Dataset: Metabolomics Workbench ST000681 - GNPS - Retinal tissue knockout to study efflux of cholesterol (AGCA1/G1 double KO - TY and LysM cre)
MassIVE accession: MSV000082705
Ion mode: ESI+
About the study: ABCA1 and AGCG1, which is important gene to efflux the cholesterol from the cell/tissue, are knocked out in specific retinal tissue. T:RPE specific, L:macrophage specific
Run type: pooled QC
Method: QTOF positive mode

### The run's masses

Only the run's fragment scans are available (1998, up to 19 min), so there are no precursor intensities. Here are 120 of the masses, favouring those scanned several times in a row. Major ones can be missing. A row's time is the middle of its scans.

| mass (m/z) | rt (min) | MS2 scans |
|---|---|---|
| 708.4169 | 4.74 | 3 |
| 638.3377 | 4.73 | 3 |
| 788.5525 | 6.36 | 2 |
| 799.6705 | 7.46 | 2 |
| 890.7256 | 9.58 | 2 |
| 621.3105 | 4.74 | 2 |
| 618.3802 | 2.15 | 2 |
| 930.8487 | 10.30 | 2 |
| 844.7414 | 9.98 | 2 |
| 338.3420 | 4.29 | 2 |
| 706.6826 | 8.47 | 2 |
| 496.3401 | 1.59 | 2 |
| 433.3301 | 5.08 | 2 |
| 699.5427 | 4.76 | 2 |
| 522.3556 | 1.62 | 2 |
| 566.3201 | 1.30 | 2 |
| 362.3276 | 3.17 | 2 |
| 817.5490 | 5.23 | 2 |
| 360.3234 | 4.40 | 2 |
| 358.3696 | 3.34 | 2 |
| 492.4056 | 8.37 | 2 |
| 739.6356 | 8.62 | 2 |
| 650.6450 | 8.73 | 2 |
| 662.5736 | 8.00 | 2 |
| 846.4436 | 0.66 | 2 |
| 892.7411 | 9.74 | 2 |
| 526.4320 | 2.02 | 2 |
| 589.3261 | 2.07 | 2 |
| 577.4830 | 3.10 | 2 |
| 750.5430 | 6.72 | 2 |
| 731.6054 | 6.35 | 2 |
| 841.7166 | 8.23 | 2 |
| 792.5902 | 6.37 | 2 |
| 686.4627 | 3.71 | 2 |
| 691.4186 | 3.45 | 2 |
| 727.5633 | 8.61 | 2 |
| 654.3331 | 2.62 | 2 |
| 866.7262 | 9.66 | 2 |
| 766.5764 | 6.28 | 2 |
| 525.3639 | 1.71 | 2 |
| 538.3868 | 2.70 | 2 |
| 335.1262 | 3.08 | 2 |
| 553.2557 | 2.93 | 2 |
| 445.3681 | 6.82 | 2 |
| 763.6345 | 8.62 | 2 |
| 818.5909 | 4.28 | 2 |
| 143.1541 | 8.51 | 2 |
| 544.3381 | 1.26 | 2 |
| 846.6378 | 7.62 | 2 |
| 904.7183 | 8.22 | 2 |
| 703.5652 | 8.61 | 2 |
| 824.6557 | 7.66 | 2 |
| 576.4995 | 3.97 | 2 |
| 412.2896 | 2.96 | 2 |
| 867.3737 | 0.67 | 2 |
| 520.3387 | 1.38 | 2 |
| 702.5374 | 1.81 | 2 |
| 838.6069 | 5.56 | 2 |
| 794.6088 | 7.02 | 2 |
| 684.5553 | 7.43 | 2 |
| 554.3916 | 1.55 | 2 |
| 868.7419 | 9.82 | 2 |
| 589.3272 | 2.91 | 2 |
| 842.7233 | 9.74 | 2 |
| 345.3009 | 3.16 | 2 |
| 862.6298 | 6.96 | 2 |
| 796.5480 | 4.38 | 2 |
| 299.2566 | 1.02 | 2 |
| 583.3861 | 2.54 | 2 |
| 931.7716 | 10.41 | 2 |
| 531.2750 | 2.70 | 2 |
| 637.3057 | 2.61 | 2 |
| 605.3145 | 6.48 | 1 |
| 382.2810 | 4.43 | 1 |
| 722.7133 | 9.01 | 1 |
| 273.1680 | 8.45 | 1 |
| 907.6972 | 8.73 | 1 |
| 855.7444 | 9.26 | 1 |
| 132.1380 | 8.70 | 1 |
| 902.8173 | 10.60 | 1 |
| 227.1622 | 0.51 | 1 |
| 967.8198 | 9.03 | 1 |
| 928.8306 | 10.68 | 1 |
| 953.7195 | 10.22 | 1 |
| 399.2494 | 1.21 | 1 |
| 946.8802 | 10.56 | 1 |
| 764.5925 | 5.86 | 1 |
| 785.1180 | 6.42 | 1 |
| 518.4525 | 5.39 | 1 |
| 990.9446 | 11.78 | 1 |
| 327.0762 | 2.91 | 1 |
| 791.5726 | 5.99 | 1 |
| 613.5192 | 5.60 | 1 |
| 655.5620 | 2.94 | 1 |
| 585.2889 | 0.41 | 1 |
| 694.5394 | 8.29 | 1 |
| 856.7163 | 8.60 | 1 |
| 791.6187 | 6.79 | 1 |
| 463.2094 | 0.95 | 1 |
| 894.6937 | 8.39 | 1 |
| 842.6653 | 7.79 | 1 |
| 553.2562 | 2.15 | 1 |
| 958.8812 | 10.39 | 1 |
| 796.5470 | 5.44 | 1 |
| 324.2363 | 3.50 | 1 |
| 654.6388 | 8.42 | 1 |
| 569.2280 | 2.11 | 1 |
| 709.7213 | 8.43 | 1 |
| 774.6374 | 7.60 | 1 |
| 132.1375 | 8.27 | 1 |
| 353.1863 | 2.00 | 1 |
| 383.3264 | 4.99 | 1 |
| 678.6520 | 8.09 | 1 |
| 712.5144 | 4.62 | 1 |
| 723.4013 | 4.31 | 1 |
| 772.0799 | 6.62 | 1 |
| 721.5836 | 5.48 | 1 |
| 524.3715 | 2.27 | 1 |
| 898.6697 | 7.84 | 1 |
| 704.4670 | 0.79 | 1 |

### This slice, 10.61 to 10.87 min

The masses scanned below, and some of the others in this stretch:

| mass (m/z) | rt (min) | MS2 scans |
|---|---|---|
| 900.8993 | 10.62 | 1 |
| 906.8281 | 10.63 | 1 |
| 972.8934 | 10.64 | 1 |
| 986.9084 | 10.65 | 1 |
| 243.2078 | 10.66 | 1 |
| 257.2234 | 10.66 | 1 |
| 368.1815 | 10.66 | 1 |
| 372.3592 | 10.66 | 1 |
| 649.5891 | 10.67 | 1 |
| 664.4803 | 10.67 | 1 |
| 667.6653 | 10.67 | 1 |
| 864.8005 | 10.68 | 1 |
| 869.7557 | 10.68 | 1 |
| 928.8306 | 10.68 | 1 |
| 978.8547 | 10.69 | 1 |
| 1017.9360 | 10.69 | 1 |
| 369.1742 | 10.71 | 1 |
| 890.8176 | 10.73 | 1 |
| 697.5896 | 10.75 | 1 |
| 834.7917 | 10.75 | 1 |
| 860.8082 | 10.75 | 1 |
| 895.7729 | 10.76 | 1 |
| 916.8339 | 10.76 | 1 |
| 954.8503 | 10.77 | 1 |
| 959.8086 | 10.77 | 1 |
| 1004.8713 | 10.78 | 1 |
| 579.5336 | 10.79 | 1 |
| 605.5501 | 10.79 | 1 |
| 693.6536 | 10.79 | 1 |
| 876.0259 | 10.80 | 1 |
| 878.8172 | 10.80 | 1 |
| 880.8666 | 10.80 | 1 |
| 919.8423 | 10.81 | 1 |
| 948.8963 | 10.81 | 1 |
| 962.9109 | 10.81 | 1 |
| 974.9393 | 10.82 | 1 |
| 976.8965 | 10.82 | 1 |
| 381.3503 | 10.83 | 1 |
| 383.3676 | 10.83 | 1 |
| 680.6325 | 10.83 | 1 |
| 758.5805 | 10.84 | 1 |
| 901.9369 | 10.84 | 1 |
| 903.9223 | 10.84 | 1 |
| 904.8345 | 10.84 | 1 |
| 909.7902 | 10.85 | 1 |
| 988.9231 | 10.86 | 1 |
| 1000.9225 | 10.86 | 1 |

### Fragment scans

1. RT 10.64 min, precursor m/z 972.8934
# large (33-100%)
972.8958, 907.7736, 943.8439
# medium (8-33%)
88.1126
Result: Ion formula probably C62H118NO6+. This scan alone may not settle the call.

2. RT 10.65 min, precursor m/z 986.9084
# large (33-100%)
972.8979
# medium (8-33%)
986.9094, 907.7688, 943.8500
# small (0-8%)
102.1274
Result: Ion formula probably C63H120NO6+. This scan alone may not settle the call.
Peak formulas, by exact mass: 986.9094: C63H120NO6+ precursor | 972.8979: C62H118NO6+ | 943.8500: C60H113NO6+•

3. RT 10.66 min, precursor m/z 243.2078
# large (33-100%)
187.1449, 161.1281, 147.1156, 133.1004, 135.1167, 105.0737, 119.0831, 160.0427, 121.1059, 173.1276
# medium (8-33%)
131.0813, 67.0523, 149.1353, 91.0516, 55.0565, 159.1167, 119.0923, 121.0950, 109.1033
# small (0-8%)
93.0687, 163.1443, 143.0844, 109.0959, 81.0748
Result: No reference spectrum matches. Tentative formulas, best first: C13H27N2O2+ 0.35. Neutral losses: C4H8 to 187.1449. Low-mass fragments fit 135.1167 C10H15+.

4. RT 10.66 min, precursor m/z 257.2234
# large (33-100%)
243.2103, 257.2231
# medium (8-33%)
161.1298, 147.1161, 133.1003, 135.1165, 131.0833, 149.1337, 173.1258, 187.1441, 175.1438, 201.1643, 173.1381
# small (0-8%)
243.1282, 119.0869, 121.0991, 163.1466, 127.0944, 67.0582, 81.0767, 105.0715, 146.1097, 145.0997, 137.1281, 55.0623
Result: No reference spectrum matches. No formula scored well. Low-mass fragments fit 135.1165 C10H15+.

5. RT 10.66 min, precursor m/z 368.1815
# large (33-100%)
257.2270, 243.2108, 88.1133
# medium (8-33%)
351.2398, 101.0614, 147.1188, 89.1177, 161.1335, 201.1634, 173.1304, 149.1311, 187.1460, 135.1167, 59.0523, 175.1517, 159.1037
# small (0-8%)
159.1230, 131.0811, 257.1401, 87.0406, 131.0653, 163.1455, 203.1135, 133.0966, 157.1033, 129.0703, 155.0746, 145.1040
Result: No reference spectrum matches. No formula scored well. Low-mass fragments fit 159.1230 C6H15N4O+, 135.1167 C10H15+, 131.0811 C5H11N2O2+.

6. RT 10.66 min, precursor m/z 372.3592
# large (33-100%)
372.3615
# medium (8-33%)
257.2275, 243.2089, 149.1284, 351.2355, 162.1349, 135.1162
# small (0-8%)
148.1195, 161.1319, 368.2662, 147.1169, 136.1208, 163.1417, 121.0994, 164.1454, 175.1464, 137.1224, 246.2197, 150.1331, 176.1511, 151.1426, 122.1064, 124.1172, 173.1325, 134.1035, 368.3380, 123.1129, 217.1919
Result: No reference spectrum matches. No formula scored well. Low-mass fragments fit 161.1319 C12H17+, 147.1169 C11H15+, 135.1162 C10H15+.

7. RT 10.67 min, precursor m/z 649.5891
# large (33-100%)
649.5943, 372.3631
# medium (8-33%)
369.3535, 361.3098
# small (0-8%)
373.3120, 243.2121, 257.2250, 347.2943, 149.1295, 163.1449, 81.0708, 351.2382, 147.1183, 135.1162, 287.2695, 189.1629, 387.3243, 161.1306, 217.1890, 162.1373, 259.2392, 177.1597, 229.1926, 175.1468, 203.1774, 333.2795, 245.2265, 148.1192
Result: Composition C45H77O2+; not identified further. This scan alone may not settle the call.
Peak formulas, by exact mass: 649.5943: C45H77O2+ precursor | 387.3243: C26H43O2+ | 373.3120: C25H41O2+ | 369.3535: C27H45+ | 361.3098: C24H41O2+ | 347.2943: C23H39O2+ | 257.2250: C19H29+ | 243.2121: C18H27+ | 189.1629: C14H21+ | 135.1162: C10H15+ | 81.0708: C6H9+

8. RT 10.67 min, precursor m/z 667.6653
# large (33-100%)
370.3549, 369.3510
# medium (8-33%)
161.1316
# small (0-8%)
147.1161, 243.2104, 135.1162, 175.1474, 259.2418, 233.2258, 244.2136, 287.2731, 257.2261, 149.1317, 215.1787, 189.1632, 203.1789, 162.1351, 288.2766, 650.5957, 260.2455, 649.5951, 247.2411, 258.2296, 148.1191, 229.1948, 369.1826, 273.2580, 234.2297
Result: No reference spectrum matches. No formula scored well. Low-mass fragments fit 147.1161 C11H15+, 135.1162 C10H15+.

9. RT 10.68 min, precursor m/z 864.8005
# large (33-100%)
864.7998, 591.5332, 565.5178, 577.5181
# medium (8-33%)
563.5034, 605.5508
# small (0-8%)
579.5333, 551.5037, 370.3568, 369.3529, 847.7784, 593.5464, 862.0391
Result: Level 3: TG 51:1 | C54H102O6 | [M+NH4]+.
Peak formulas, by exact mass: 864.7998: C54H106NO6+ precursor | 605.5508: C39H73O4+ | 591.5332: C38H71O4+ | 579.5333: C37H71O4+ | 577.5181: C37H69O4+ | 565.5178: C36H69O4+ | 563.5034: C36H67O4+ | 551.5037: C35H67O4+ | 369.3529: C27H45+

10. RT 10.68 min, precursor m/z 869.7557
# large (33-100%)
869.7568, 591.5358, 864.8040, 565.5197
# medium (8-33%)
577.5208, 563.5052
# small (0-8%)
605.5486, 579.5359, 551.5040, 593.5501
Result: Comes out with scan 9, and together they fit one molecule, C54H102O6, as [M+NH4]+ there and [M+Na]+ here. So this ion is probably C54H102NaO6+.
Peak formulas, by exact mass: 869.7568: C54H102NaO6+ precursor | 579.5359: C37H71O4+ | 577.5208: C37H69O4+ | 563.5052: C36H67O4+

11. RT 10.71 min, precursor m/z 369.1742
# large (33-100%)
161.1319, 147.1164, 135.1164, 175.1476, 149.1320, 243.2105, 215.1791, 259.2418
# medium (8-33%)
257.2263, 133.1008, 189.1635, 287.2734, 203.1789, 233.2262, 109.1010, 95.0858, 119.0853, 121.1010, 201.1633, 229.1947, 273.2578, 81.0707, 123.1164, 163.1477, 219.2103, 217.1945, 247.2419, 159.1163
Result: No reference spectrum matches. Tentative formulas, best first: C19H29O5S+ 0.18. Low-mass fragments fit 163.1477 C12H19+, 161.1319 C12H17+, 159.1163 C12H15+, 149.1320 C11H17+, 147.1164 C11H15+, 135.1164 C10H15+, 133.1008 C10H13+, 123.1164 C9H15+, 121.1010 C9H13+, 119.0853 C9H11+, 109.1010 C8H13+, 95.0858 C7H11+, 81.0707 C6H9+.

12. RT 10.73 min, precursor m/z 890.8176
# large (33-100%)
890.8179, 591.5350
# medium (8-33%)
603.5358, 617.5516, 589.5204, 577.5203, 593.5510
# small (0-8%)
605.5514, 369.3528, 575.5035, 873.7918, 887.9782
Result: Lipid: TG 53:2 (C56H104O6, [M+NH4]+).
Peak formulas, by exact mass: 890.8179: C56H108NO6+ precursor | 873.7918: C56H105O6+ | 617.5516: C40H73O4+ | 605.5514: C39H73O4+ | 603.5358: C39H71O4+ | 593.5510: C38H73O4+ | 591.5350: C38H71O4+ | 589.5204: C38H69O4+ | 577.5203: C37H69O4+ | 575.5035: C37H67O4+ | 369.3528: C27H45+

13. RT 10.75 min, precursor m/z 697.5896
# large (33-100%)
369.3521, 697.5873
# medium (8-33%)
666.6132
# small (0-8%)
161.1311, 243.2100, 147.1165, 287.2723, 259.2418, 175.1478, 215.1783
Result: Likely the lipid CE 22:6 (C49H76O2, [M+H]+).
Peak formulas, by exact mass: 697.5873: C49H77O2+ precursor | 369.3521: C27H45+

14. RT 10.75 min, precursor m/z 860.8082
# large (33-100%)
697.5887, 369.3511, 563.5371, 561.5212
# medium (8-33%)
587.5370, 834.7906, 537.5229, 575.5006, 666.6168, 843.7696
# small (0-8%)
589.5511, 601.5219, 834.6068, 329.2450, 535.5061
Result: Composition C55H106NO5+; not identified further.
Peak formulas, by exact mass: 834.7906: C53H104NO5+ | 589.5511: C39H73O3+ | 587.5370: C39H71O3+ | 575.5006: C37H67O4+ | 563.5371: C37H71O3+ | 561.5212: C37H69O3+ | 537.5229: C35H69O3+ | 369.3511: C27H45+ | 329.2450: C22H33O2+

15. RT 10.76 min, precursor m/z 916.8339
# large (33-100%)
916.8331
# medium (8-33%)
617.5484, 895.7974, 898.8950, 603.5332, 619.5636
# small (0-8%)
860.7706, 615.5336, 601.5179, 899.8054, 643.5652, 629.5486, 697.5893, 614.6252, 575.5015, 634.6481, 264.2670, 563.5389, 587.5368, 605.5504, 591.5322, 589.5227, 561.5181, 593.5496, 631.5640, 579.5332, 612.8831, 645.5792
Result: Composition C58H110NO6+; not identified further. Likely class: Glycerolipids.
Peak formulas, by exact mass: 916.8331: C58H110NO6+ precursor | 899.8054: C58H107O6+ | 860.7706: C54H102NO6+ | 643.5652: C42H75O4+ | 634.6481: C42H84NO2+ | 629.5486: C41H73O4+ | 619.5636: C40H75O4+ | 617.5484: C40H73O4+ | 615.5336: C40H71O4+ | 614.6252: C42H80NO+ | 605.5504: C39H73O4+ | 603.5332: C39H71O4+ | 601.5179: C39H69O4+ | 593.5496: C38H73O4+ | 591.5322: C38H71O4+ | 587.5368: C39H71O3+ | 575.5015: C37H67O4+ | 563.5389: C37H71O3+ | 264.2670: C18H34N+

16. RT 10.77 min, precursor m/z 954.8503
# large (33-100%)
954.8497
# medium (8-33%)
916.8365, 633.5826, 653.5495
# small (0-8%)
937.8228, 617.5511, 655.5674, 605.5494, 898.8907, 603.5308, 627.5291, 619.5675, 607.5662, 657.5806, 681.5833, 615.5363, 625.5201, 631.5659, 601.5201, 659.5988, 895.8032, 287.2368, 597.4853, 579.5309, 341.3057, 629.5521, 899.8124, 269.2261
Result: Composition C61H112NO6+; not identified further.
Peak formulas, by exact mass: 954.8497: C61H112NO6+ precursor | 937.8228: C61H109O6+ | 916.8365: C58H110NO6+ | 681.5833: C45H77O4+ | 659.5988: C43H79O4+ | 657.5806: C43H77O4+ | 655.5674: C43H75O4+ | 653.5495: C43H73O4+ | 633.5826: C41H77O4+ | 631.5659: C41H75O4+ | 625.5201: C41H69O4+ | 619.5675: C40H75O4+ | 617.5511: C40H73O4+ | 615.5363: C40H71O4+ | 607.5662: C39H75O4+ | 605.5494: C39H73O4+ | 603.5308: C39H71O4+ | 601.5201: C39H69O4+ | 597.4853: C39H65O4+ | 579.5309: C37H71O4+ | 341.3057: C21H41O3+ | 287.2368: C20H31O+

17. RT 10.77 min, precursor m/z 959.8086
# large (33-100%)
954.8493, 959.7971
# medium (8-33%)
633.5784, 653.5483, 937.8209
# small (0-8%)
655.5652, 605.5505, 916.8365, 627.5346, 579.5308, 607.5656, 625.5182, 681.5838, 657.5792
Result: Ion formula probably C61H108NaO6+.

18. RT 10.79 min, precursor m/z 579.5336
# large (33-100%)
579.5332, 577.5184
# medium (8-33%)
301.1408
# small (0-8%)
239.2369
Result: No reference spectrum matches. Tentative formulas, best first: C37H71O4+ 0.81.

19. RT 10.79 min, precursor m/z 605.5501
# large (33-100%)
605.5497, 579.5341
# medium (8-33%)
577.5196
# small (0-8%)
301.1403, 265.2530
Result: Likely inorganic or metal-containing ion.

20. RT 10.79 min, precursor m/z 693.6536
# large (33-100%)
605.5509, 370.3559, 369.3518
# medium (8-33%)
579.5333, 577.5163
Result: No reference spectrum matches. Tentative formulas, best first: C43H85N2O4+ 0.41.

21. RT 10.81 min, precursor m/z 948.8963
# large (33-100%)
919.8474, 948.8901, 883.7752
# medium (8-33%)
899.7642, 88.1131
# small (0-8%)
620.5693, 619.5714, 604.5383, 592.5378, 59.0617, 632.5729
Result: Ion formula probably C60H118NO6+. This scan alone may not settle the call.

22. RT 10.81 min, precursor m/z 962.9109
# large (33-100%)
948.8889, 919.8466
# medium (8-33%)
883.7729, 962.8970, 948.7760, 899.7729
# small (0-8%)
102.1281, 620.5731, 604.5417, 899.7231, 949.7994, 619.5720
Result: Ion formula probably C61H120NO6+. This scan alone may not settle the call.

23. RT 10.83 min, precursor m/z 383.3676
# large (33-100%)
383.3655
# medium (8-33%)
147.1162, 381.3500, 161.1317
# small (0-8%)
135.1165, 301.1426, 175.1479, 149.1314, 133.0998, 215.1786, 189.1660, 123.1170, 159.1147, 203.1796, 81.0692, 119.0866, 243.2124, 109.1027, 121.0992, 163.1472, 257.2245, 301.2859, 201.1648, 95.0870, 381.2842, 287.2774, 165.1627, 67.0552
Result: Ion formula probably C28H47+. May be an in-source fragment.
Peak formulas, by exact mass: 383.3655: C28H47+ precursor | 257.2245: C19H29+ | 215.1786: C16H23+ | 203.1796: C15H23+ | 201.1648: C15H21+ | 175.1479: C13H19+ | 165.1627: C12H21+ | 163.1472: C12H19+ | 161.1317: C12H17+ | 149.1314: C11H17+ | 147.1162: C11H15+ | 135.1165: C10H15+ | 133.0998: C10H13+ | 123.1170: C9H15+ | 81.0692: C6H9+ | 67.0552: C5H7+

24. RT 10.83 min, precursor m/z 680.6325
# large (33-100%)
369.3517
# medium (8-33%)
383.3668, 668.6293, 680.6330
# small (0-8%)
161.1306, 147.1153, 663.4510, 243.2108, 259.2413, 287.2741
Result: Fragments are those of a cholesteryl ester. Mass fits CE 19:2, C46H78O2, as [M+NH4]+. Double-bond position and branching are not determined.
Peak formulas, by exact mass: 680.6330: C46H82NO2+ precursor | 383.3668: C28H47+ | 369.3517: C27H45+

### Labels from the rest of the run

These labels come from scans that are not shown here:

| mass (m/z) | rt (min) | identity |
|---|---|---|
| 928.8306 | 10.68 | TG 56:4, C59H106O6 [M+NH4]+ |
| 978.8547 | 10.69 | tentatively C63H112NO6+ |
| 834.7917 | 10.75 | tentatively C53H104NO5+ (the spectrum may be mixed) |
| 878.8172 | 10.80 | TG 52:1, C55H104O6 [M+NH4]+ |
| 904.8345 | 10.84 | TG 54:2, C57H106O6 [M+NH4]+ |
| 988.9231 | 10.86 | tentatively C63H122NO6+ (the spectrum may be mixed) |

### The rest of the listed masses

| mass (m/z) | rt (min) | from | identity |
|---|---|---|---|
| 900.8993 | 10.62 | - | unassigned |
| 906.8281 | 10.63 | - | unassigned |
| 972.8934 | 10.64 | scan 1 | tentatively C62H118NO6+ |
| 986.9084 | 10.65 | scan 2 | tentatively C63H120NO6+ |
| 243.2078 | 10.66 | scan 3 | unassigned |
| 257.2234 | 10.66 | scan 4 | unassigned |
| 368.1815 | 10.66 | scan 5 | unassigned |
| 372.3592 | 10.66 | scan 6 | unassigned |
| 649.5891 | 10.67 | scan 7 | probably C45H77O2+ |
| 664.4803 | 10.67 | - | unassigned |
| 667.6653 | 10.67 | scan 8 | unassigned |
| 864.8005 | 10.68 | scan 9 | TG 51:1, C54H102O6 [M+NH4]+ |
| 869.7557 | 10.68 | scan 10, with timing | probably [M+Na]+ of the molecule that gives 864.8005 (TG 51:1) |
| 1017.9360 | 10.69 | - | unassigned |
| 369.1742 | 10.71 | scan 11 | unassigned |
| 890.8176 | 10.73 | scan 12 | TG 53:2, C56H104O6 [M+NH4]+ |
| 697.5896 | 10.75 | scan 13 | likely CE 22:6, C49H76O2 [M+H]+ |
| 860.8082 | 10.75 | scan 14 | C55H106NO5+ |
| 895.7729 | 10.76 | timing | probably [M+Na]+ of the molecule that gives 890.8176 (TG 53:2) |
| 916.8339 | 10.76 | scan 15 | C58H110NO6+ |
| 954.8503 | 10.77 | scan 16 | C61H112NO6+ |
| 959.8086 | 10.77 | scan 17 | tentatively C61H108NaO6+ |
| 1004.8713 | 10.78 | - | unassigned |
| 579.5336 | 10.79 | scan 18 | unassigned |
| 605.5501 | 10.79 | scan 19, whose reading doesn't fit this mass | unassigned |
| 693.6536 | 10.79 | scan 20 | unassigned |
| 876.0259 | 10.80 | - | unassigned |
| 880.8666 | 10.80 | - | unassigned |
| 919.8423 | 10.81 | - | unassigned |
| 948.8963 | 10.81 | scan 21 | tentatively C60H118NO6+ |
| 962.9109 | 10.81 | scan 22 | tentatively C61H120NO6+ |
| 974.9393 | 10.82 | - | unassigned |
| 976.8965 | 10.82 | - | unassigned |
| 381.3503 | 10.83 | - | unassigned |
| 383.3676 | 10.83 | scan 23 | tentatively C28H47+ |
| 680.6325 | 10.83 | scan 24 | CE 19:2, C46H78O2 [M+NH4]+ |
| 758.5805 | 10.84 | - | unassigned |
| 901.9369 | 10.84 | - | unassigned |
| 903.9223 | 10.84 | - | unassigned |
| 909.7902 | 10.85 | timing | probably [M+Na]+ of the molecule that gives 904.8345 (TG 54:2) |
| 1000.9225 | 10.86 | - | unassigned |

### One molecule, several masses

- At 10.68 min, 2 masses probably come from one molecule, TG 51:1 (C54H102O6): 864.8005 [M+NH4]+ and 869.7557 [M+Na]+.
- At 10.73 min, 2 masses probably come from one molecule, TG 53:2 (C56H104O6): 890.8176 [M+NH4]+ and 895.7729 [M+Na]+.
- At 10.84 min, 2 masses probably come from one molecule, TG 54:2 (C57H106O6): 904.8345 [M+NH4]+ and 909.7902 [M+Na]+.